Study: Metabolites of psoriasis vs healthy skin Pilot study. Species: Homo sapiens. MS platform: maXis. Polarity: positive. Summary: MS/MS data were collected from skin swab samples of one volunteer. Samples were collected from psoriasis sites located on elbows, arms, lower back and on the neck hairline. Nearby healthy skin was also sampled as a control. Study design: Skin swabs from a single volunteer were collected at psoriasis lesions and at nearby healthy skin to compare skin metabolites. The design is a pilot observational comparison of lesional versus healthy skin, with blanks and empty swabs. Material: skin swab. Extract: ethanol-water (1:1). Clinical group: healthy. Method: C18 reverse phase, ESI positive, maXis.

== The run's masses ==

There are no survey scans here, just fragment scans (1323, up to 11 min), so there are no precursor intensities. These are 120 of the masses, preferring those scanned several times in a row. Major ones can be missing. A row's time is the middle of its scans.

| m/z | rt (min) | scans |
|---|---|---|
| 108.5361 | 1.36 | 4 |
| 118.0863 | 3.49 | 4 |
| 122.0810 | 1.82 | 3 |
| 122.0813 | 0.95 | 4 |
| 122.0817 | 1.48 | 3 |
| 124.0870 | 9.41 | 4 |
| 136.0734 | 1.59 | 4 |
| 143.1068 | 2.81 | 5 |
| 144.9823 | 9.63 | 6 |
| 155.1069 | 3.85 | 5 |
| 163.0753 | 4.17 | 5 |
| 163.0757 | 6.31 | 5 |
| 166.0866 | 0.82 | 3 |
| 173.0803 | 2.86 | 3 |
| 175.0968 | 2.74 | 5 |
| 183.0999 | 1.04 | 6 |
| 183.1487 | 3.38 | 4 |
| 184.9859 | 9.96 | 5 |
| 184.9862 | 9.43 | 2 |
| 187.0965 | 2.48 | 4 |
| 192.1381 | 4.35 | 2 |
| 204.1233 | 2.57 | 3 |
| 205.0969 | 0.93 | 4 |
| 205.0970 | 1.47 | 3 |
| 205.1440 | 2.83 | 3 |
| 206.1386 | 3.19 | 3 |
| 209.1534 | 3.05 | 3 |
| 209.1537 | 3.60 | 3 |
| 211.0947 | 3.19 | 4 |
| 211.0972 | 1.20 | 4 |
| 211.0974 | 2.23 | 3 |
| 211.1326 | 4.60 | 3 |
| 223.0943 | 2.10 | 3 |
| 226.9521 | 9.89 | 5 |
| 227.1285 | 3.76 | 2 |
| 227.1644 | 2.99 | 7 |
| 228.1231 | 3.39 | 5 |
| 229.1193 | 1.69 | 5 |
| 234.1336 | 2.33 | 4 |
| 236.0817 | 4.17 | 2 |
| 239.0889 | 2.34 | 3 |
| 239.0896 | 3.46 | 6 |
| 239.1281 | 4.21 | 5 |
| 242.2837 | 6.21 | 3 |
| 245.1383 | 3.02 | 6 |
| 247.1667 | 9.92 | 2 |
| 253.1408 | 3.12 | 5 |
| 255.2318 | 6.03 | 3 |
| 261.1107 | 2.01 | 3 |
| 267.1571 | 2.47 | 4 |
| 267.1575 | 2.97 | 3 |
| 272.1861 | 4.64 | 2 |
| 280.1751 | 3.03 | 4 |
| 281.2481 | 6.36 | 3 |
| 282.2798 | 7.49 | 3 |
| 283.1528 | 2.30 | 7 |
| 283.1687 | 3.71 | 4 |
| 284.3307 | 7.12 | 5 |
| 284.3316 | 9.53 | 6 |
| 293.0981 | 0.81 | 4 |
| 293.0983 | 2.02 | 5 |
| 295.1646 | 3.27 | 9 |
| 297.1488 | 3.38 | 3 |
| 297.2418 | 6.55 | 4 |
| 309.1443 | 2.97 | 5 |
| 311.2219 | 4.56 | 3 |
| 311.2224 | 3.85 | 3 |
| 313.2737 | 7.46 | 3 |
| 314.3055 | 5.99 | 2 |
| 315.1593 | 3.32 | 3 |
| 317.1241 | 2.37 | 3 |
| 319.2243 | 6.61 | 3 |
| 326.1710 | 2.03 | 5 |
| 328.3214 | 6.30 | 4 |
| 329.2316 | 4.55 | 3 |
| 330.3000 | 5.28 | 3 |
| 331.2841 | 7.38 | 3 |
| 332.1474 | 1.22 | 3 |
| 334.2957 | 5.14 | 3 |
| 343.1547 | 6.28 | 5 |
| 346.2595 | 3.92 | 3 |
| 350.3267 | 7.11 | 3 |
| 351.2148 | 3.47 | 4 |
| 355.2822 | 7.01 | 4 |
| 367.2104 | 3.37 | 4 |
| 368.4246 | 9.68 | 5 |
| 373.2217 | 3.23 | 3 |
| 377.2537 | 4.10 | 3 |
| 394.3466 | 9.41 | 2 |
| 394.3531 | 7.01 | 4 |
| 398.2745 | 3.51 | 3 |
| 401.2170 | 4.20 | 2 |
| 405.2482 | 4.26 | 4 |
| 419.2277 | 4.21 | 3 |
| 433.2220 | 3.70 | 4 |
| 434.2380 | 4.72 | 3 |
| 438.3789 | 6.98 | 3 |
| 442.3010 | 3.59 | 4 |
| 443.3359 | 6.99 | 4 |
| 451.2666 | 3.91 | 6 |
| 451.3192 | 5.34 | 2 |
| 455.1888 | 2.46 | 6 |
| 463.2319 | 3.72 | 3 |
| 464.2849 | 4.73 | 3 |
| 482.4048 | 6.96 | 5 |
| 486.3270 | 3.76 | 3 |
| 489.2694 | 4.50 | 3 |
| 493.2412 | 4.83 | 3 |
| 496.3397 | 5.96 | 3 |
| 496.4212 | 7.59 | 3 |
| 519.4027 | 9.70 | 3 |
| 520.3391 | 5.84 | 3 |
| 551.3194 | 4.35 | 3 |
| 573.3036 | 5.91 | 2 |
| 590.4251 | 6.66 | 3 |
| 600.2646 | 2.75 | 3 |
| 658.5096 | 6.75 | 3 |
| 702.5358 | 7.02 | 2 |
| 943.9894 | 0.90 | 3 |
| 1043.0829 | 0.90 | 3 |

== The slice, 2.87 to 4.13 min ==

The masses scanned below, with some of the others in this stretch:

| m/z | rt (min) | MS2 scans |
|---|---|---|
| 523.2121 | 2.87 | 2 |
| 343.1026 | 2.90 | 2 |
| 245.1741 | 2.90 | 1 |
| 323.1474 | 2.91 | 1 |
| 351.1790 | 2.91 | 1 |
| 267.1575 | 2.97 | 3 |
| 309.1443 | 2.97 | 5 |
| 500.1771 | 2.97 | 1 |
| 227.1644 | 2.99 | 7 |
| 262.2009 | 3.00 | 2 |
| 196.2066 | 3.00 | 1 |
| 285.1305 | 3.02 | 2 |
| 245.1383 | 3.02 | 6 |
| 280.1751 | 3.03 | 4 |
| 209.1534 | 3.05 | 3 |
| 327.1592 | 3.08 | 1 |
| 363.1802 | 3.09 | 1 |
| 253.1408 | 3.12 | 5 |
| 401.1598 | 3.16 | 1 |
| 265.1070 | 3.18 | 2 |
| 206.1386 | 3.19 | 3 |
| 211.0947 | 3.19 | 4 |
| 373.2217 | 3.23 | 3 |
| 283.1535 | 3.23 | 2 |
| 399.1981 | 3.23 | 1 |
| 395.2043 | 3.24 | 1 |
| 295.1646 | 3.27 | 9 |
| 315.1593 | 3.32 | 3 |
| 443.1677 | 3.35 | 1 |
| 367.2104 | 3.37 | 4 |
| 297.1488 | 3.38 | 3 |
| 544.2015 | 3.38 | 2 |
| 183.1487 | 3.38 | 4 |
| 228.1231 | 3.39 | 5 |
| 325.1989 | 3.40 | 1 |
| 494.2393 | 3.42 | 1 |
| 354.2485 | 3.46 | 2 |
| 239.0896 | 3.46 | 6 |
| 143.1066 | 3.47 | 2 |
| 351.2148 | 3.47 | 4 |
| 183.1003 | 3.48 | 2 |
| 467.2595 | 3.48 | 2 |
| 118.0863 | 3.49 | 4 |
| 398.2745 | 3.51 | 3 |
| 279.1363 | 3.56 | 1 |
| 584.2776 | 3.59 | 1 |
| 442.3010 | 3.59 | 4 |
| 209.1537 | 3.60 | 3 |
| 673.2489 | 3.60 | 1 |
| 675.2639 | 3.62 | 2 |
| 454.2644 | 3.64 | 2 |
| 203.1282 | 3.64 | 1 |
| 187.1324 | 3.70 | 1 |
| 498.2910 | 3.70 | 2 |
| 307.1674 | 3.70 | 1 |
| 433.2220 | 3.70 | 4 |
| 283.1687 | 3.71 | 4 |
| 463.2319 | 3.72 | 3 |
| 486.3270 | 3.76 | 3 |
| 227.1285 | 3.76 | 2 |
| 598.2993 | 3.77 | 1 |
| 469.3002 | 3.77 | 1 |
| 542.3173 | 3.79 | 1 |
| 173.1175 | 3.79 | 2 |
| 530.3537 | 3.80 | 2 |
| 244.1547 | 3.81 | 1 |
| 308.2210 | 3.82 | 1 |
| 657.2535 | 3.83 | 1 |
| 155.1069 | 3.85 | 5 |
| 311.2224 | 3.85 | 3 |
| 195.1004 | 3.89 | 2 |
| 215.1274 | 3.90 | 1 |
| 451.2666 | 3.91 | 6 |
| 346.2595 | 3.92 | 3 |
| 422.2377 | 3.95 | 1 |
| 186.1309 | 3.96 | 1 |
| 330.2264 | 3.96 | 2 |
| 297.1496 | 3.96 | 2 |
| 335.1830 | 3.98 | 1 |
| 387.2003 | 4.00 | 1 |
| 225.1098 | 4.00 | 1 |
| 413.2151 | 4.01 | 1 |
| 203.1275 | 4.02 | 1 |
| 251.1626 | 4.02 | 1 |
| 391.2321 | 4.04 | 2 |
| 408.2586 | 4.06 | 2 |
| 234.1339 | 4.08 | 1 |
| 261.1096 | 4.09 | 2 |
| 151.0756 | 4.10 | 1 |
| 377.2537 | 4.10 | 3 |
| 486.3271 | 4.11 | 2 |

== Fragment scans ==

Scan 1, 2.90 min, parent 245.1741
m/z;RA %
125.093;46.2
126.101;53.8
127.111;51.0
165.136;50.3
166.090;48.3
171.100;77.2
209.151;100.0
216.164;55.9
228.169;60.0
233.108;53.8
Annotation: Not annotated.

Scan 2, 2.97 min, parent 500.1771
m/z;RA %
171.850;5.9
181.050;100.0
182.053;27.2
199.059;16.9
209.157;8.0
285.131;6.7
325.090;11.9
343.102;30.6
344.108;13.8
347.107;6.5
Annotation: Likely formula C22H26O12 ([M+NH4]+, ion C22H30NO12+).
Structure candidates for C22H26O12 [M+NH4]+, most likely first: 0.23 4-Hydroxy-2-methoxyphenol 1-O-(6-O-syringoyl)glucoside, COc1cc(O)ccc1OC1OC(COC(=O)c2cc(OC)c(O)c(OC)c2)C(O)C(O)C1O | 0.12 COc1cc(OC2OC(COC(=O)c3cc(OC)c(O)c(OC)c3)C(O)C(O)C2O)ccc1O | 0.65 none of these
Annotated peaks: 181.050 C9H9O4+ | 199.059 C9H11O5+ | 343.102 C15H19O9+ (loss of C7H11NO3)

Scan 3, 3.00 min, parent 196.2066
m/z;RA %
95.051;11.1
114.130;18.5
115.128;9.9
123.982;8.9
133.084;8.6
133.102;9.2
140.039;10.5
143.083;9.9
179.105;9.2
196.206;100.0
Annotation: Unknown.

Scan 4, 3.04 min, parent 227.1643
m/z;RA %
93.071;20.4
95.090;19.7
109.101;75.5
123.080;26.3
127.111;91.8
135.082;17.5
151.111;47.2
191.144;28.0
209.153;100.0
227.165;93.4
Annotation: Likely formula C13H22O3 ([M+H]+, ion C13H23O3+).
Annotated peaks: 93.071 C7H9+ (loss of C6H14O3) | 109.101 C8H13+ (loss of C5H10O3) | 123.080 C8H11O+ (loss of C5H12O2) | 127.111 C8H15O+ (loss of C5H8O2) | 151.111 C10H15O+ (loss of C3H8O2) | 191.144 C13H19O+ (loss of 2 H2O) | 209.153 C13H21O2+ (loss of H2O) | 227.165 C13H23O3+ precursor

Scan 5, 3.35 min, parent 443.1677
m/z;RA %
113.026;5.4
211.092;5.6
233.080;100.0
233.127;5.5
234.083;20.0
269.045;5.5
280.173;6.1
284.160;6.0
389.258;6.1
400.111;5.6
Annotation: Composition C22H28NaO8+; not identified further.
Annotated peaks: 233.080 C13H13O4+

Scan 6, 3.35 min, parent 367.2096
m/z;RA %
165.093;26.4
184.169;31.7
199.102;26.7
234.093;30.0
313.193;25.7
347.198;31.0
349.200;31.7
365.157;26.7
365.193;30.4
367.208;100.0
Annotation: Tentative composition C18H32NaO6+. Some main peaks are unassigned, so the spectrum may be mixed.

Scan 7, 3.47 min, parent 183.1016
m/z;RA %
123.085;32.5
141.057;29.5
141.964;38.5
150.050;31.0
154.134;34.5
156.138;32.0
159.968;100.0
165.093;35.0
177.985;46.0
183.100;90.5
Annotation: Tentative composition C10H15O3+. Some main peaks are unassigned, so the spectrum may be mixed.

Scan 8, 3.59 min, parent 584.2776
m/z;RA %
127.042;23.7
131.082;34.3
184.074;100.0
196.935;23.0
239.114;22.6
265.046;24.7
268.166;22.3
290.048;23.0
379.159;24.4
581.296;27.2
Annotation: Unknown.

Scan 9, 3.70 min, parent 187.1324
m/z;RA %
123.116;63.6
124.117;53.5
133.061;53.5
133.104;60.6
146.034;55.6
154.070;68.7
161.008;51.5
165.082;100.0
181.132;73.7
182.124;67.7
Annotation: Composition C10H19O3+; not identified further. Possibly formed in the source. Some main peaks are unassigned, so the spectrum may be mixed.

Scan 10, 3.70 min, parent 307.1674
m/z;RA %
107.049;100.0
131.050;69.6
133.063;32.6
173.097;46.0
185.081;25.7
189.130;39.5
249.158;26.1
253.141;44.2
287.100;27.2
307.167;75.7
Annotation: Low-mass fragments fit 107.049 C7H7O+.

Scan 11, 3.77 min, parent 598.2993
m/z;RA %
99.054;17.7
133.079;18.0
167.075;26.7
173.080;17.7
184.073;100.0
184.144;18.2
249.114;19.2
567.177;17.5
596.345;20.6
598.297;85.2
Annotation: No confident match or formula.

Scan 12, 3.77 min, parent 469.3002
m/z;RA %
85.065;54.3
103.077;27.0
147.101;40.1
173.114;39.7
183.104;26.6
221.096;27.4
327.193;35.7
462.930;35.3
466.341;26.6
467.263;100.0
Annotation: Tentative composition C22H45O10+. A better scan would help confirm this. Some main peaks are unassigned, so the spectrum may be mixed.

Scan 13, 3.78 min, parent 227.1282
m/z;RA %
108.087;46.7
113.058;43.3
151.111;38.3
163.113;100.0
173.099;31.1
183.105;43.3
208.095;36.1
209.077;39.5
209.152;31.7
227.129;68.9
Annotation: Losses from the precursor: CH2O2 + H2O to 163.113.

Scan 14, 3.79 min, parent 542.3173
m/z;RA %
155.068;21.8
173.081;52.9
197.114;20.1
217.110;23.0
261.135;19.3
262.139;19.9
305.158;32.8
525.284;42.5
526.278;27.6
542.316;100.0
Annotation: Tentative composition C24H48NO12+.

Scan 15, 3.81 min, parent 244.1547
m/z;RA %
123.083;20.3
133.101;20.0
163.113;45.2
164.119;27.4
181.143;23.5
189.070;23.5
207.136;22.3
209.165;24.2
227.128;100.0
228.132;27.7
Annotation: Composition C12H22NO4+; not identified further. Some main peaks are unassigned, so the spectrum may be mixed.

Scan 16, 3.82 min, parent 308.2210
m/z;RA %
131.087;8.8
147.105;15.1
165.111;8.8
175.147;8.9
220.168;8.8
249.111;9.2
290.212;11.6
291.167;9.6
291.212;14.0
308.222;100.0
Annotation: Tentative composition C18H30NO3+. A better scan would help confirm this.

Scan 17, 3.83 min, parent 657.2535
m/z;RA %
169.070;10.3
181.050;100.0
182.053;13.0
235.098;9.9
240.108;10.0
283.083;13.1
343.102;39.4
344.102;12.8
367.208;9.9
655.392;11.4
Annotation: Formula candidates: C37H36F3N4O2S+ 0.09.

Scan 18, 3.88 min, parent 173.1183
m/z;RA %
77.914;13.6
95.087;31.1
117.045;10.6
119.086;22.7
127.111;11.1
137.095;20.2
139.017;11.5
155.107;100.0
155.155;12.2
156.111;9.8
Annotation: Likely formula C9H16O3 ([M+H]+, ion C9H17O3+). A better scan would help confirm this.
Structure candidates for C9H16O3 [M+H]+, most likely first: 0.18 Hexacyclonate, O=C(O)CC1(CO)CCCCC1 | 0.07 6-(2-hydroxybutyl)oxan-2-one, CCC(O)CC1CCCC(=O)O1 | 0.06 FA 9:1+1O, O=CCCCCCCCC(=O)O | 0.05 8-oxo-nonanoic acid, CC(=O)CCCCCCC(=O)O | 0.64 none of these
Annotated peaks: 119.086 C9H11+ (loss of 3 H2O) | 155.107 C9H15O2+ (loss of H2O)

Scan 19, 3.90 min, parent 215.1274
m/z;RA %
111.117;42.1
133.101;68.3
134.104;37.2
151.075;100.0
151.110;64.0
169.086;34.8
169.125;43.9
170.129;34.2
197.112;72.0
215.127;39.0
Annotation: Losses from the precursor: C2H6O to 169.086, CH2O2 + H2O to 151.110. Low-mass fragments fit 170.129 C8H16N3O+, 111.117 C8H15+.

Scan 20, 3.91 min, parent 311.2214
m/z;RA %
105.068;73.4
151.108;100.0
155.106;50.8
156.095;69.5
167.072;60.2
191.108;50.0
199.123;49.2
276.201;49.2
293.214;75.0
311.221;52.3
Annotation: Tentative composition C18H31O4+. A better scan would help confirm this. Some main peaks are unassigned, so the spectrum may be mixed.

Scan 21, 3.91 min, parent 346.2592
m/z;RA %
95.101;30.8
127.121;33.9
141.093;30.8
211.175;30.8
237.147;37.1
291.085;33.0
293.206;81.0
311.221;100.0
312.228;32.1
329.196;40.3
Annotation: Tentative composition C18H36NO5+. Some main peaks are unassigned, so the spectrum may be mixed.

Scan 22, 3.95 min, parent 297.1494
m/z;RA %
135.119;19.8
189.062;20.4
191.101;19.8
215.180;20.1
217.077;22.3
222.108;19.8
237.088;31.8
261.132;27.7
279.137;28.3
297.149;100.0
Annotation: Tentative composition C19H21O3+. Some main peaks are unassigned, so the spectrum may be mixed.

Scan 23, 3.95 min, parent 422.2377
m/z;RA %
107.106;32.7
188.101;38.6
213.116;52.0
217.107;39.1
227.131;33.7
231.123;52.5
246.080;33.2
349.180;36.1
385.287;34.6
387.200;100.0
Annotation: Losses from the precursor: H2O + NH3 to 387.200.

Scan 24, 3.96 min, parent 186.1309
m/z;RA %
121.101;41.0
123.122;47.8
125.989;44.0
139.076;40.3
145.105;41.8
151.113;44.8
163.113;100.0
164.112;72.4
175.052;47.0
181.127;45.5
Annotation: No annotation.

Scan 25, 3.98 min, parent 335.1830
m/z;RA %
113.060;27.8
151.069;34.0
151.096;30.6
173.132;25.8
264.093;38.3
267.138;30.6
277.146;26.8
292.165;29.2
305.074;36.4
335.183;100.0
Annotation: Tentative composition C17H28NaO5+. This ion alone may not settle the call.

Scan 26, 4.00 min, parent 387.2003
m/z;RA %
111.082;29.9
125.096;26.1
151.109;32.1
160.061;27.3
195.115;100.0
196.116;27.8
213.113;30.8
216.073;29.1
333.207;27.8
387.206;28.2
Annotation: Unknown.

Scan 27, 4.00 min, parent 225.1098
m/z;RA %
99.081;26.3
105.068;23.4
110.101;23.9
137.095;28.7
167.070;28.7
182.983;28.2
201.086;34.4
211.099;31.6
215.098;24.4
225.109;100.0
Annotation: Tentative composition C10H18NaO4+. This ion alone may not settle the call.

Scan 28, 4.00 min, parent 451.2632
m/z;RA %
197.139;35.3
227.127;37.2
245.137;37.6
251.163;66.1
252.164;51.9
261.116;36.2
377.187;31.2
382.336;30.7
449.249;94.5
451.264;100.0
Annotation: Not annotated.

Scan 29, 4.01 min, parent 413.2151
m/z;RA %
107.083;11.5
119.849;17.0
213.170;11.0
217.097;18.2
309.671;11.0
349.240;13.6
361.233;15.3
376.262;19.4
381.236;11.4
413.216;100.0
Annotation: Tentative composition C19H34NaO8+. This ion alone may not settle the call.

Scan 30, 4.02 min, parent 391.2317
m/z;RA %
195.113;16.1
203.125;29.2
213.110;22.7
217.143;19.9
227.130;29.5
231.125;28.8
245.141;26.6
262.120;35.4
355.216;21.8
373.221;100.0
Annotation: Tentative composition C19H35O8+. A better scan would help confirm this.

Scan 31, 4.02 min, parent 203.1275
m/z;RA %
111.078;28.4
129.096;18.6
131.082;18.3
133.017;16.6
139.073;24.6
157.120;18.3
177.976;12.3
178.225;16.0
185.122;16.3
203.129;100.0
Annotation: Composition C10H19O4+; not identified further. A better scan would help confirm this. Some main peaks are unassigned, so the spectrum may be mixed.

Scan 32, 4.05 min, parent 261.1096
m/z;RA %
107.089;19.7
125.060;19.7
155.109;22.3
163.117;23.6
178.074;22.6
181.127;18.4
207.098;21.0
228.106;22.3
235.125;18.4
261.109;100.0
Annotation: Tentative composition C13H18NaO4+. A better scan would help confirm this.

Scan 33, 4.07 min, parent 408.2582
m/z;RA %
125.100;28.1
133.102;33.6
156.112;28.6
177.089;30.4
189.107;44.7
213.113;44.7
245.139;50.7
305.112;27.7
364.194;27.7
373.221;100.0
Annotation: Losses from the precursor: H2O + NH3 to 373.221.

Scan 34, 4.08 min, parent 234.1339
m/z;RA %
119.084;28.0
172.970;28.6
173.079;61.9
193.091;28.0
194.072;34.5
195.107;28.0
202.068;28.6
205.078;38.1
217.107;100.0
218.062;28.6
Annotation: Tentative composition C10H20NO5+. Some main peaks are unassigned, so the spectrum may be mixed.

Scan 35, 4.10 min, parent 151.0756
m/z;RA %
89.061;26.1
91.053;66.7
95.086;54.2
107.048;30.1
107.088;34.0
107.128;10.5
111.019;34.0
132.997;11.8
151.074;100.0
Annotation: Likely formula C9H10O2 ([M+H]+, ion C9H11O2+).

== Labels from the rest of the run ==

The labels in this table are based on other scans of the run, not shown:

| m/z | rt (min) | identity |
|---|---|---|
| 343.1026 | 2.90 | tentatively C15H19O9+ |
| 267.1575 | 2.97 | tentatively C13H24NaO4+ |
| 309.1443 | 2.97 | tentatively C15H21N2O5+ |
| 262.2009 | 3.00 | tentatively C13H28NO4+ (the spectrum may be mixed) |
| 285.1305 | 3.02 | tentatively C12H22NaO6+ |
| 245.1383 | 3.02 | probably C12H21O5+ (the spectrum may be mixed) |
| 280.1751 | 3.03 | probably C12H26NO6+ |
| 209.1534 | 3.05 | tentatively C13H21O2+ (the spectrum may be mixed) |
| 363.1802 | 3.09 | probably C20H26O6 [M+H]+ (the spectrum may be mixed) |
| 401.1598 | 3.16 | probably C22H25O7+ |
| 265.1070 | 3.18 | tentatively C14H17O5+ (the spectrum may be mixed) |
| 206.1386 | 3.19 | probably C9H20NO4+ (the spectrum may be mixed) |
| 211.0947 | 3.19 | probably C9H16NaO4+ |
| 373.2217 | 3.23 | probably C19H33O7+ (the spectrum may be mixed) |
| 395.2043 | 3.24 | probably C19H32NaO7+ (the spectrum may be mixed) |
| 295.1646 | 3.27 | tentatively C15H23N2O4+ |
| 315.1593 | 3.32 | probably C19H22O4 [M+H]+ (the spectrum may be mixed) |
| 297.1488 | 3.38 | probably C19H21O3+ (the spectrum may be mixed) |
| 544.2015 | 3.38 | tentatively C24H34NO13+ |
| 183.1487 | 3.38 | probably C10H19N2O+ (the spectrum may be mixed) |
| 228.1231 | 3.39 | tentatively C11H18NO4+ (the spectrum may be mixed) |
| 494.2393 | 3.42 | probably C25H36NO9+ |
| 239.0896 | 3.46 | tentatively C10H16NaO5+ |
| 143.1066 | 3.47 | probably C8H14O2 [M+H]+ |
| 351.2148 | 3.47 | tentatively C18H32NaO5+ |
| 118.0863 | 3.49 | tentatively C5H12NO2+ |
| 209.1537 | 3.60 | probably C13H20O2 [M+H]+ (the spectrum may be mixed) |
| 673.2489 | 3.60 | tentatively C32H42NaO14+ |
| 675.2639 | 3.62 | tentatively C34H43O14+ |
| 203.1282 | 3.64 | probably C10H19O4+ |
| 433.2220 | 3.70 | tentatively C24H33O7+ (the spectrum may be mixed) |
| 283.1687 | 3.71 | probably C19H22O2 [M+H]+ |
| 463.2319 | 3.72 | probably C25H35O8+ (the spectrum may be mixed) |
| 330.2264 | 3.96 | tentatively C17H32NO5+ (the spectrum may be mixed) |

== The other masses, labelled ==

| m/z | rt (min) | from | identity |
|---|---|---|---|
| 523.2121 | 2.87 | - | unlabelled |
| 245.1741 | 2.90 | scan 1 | unlabelled |
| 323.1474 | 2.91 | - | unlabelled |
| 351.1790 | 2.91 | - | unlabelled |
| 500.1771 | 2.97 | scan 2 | probably C22H26O12 [M+NH4]+ |
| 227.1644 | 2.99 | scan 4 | probably C13H22O3 [M+H]+ |
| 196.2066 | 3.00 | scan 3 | unlabelled |
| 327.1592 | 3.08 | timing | probably [M+H-2H2O]+ of the molecule that gives 363.1802 (C20H26O6) |
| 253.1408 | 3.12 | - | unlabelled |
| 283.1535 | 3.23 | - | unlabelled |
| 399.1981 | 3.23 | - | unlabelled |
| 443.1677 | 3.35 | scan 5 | C22H28NaO8+ |
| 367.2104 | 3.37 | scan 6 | tentatively C18H32NaO6+ (the spectrum may be mixed) |
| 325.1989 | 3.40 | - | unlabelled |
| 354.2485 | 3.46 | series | probably a PEG-type polymer or detergent, in a series with steps of C2H4O |
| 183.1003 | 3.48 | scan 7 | tentatively C10H15O3+ (the spectrum may be mixed) |
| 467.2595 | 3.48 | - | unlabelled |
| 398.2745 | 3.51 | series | probably a PEG-type polymer or detergent, in a series with steps of C2H4O |
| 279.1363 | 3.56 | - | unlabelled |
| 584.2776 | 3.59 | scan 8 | unlabelled |
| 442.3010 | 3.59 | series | probably a PEG-type polymer or detergent, in a series with steps of C2H4O |
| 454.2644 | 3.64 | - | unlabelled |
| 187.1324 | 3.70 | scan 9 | probably C10H19O3+ (the spectrum may be mixed) |
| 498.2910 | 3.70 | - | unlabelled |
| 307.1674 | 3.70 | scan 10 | unlabelled |
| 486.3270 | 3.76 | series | probably a PEG-type polymer or detergent, in a series with steps of C2H4O |
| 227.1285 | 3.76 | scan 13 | unlabelled |
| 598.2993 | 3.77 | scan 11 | unlabelled |
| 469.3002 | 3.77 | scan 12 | tentatively C22H45O10+ (the spectrum may be mixed) |
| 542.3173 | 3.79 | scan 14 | tentatively C24H48NO12+ |
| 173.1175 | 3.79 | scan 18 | probably C9H16O3 [M+H]+ |
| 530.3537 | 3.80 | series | probably a PEG-type polymer or detergent, in a series with steps of C2H4O |
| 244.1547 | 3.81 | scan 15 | probably C12H22NO4+ (the spectrum may be mixed) |
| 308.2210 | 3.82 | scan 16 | tentatively C18H30NO3+ |
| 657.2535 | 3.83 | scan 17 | unlabelled |
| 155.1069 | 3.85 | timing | probably [M+H-H2O]+ of the molecule that gives 173.1175 (C9H16O3) |
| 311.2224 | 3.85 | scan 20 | tentatively C18H31O4+ (the spectrum may be mixed) |
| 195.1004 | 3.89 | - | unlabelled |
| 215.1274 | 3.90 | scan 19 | unlabelled |
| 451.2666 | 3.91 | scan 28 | unlabelled |
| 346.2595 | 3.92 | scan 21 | tentatively C18H36NO5+ (the spectrum may be mixed) |
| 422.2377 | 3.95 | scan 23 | unlabelled |
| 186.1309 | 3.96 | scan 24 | unlabelled |
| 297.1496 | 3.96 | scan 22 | tentatively C19H21O3+ (the spectrum may be mixed) |
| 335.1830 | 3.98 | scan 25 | tentatively C17H28NaO5+ |
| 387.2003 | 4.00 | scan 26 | unlabelled |
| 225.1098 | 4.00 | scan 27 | tentatively C10H18NaO4+ |
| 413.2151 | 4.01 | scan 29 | tentatively C19H34NaO8+ |
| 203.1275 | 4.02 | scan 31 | probably C10H19O4+ (the spectrum may be mixed) |
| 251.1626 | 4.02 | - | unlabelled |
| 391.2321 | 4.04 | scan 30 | tentatively C19H35O8+ |
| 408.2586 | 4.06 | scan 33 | unlabelled |
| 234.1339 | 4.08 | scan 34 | tentatively C10H20NO5+ (the spectrum may be mixed) |
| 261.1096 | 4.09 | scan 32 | tentatively C13H18NaO4+ |
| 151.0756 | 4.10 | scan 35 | probably C9H10O2 [M+H]+ |
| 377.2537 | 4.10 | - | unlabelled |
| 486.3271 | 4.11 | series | probably a PEG-type polymer or detergent, in a series with steps of C2H4O |

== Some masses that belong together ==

- At 3.09 min, 2 masses probably come from one molecule, C20H26O6: 363.1802 [M+H]+ and 327.1592 [M+H-2H2O]+.
- At 3.79 min, 2 masses probably come from one molecule, C9H16O3: 173.1175 [M+H]+ and 155.1069 [M+H-H2O]+.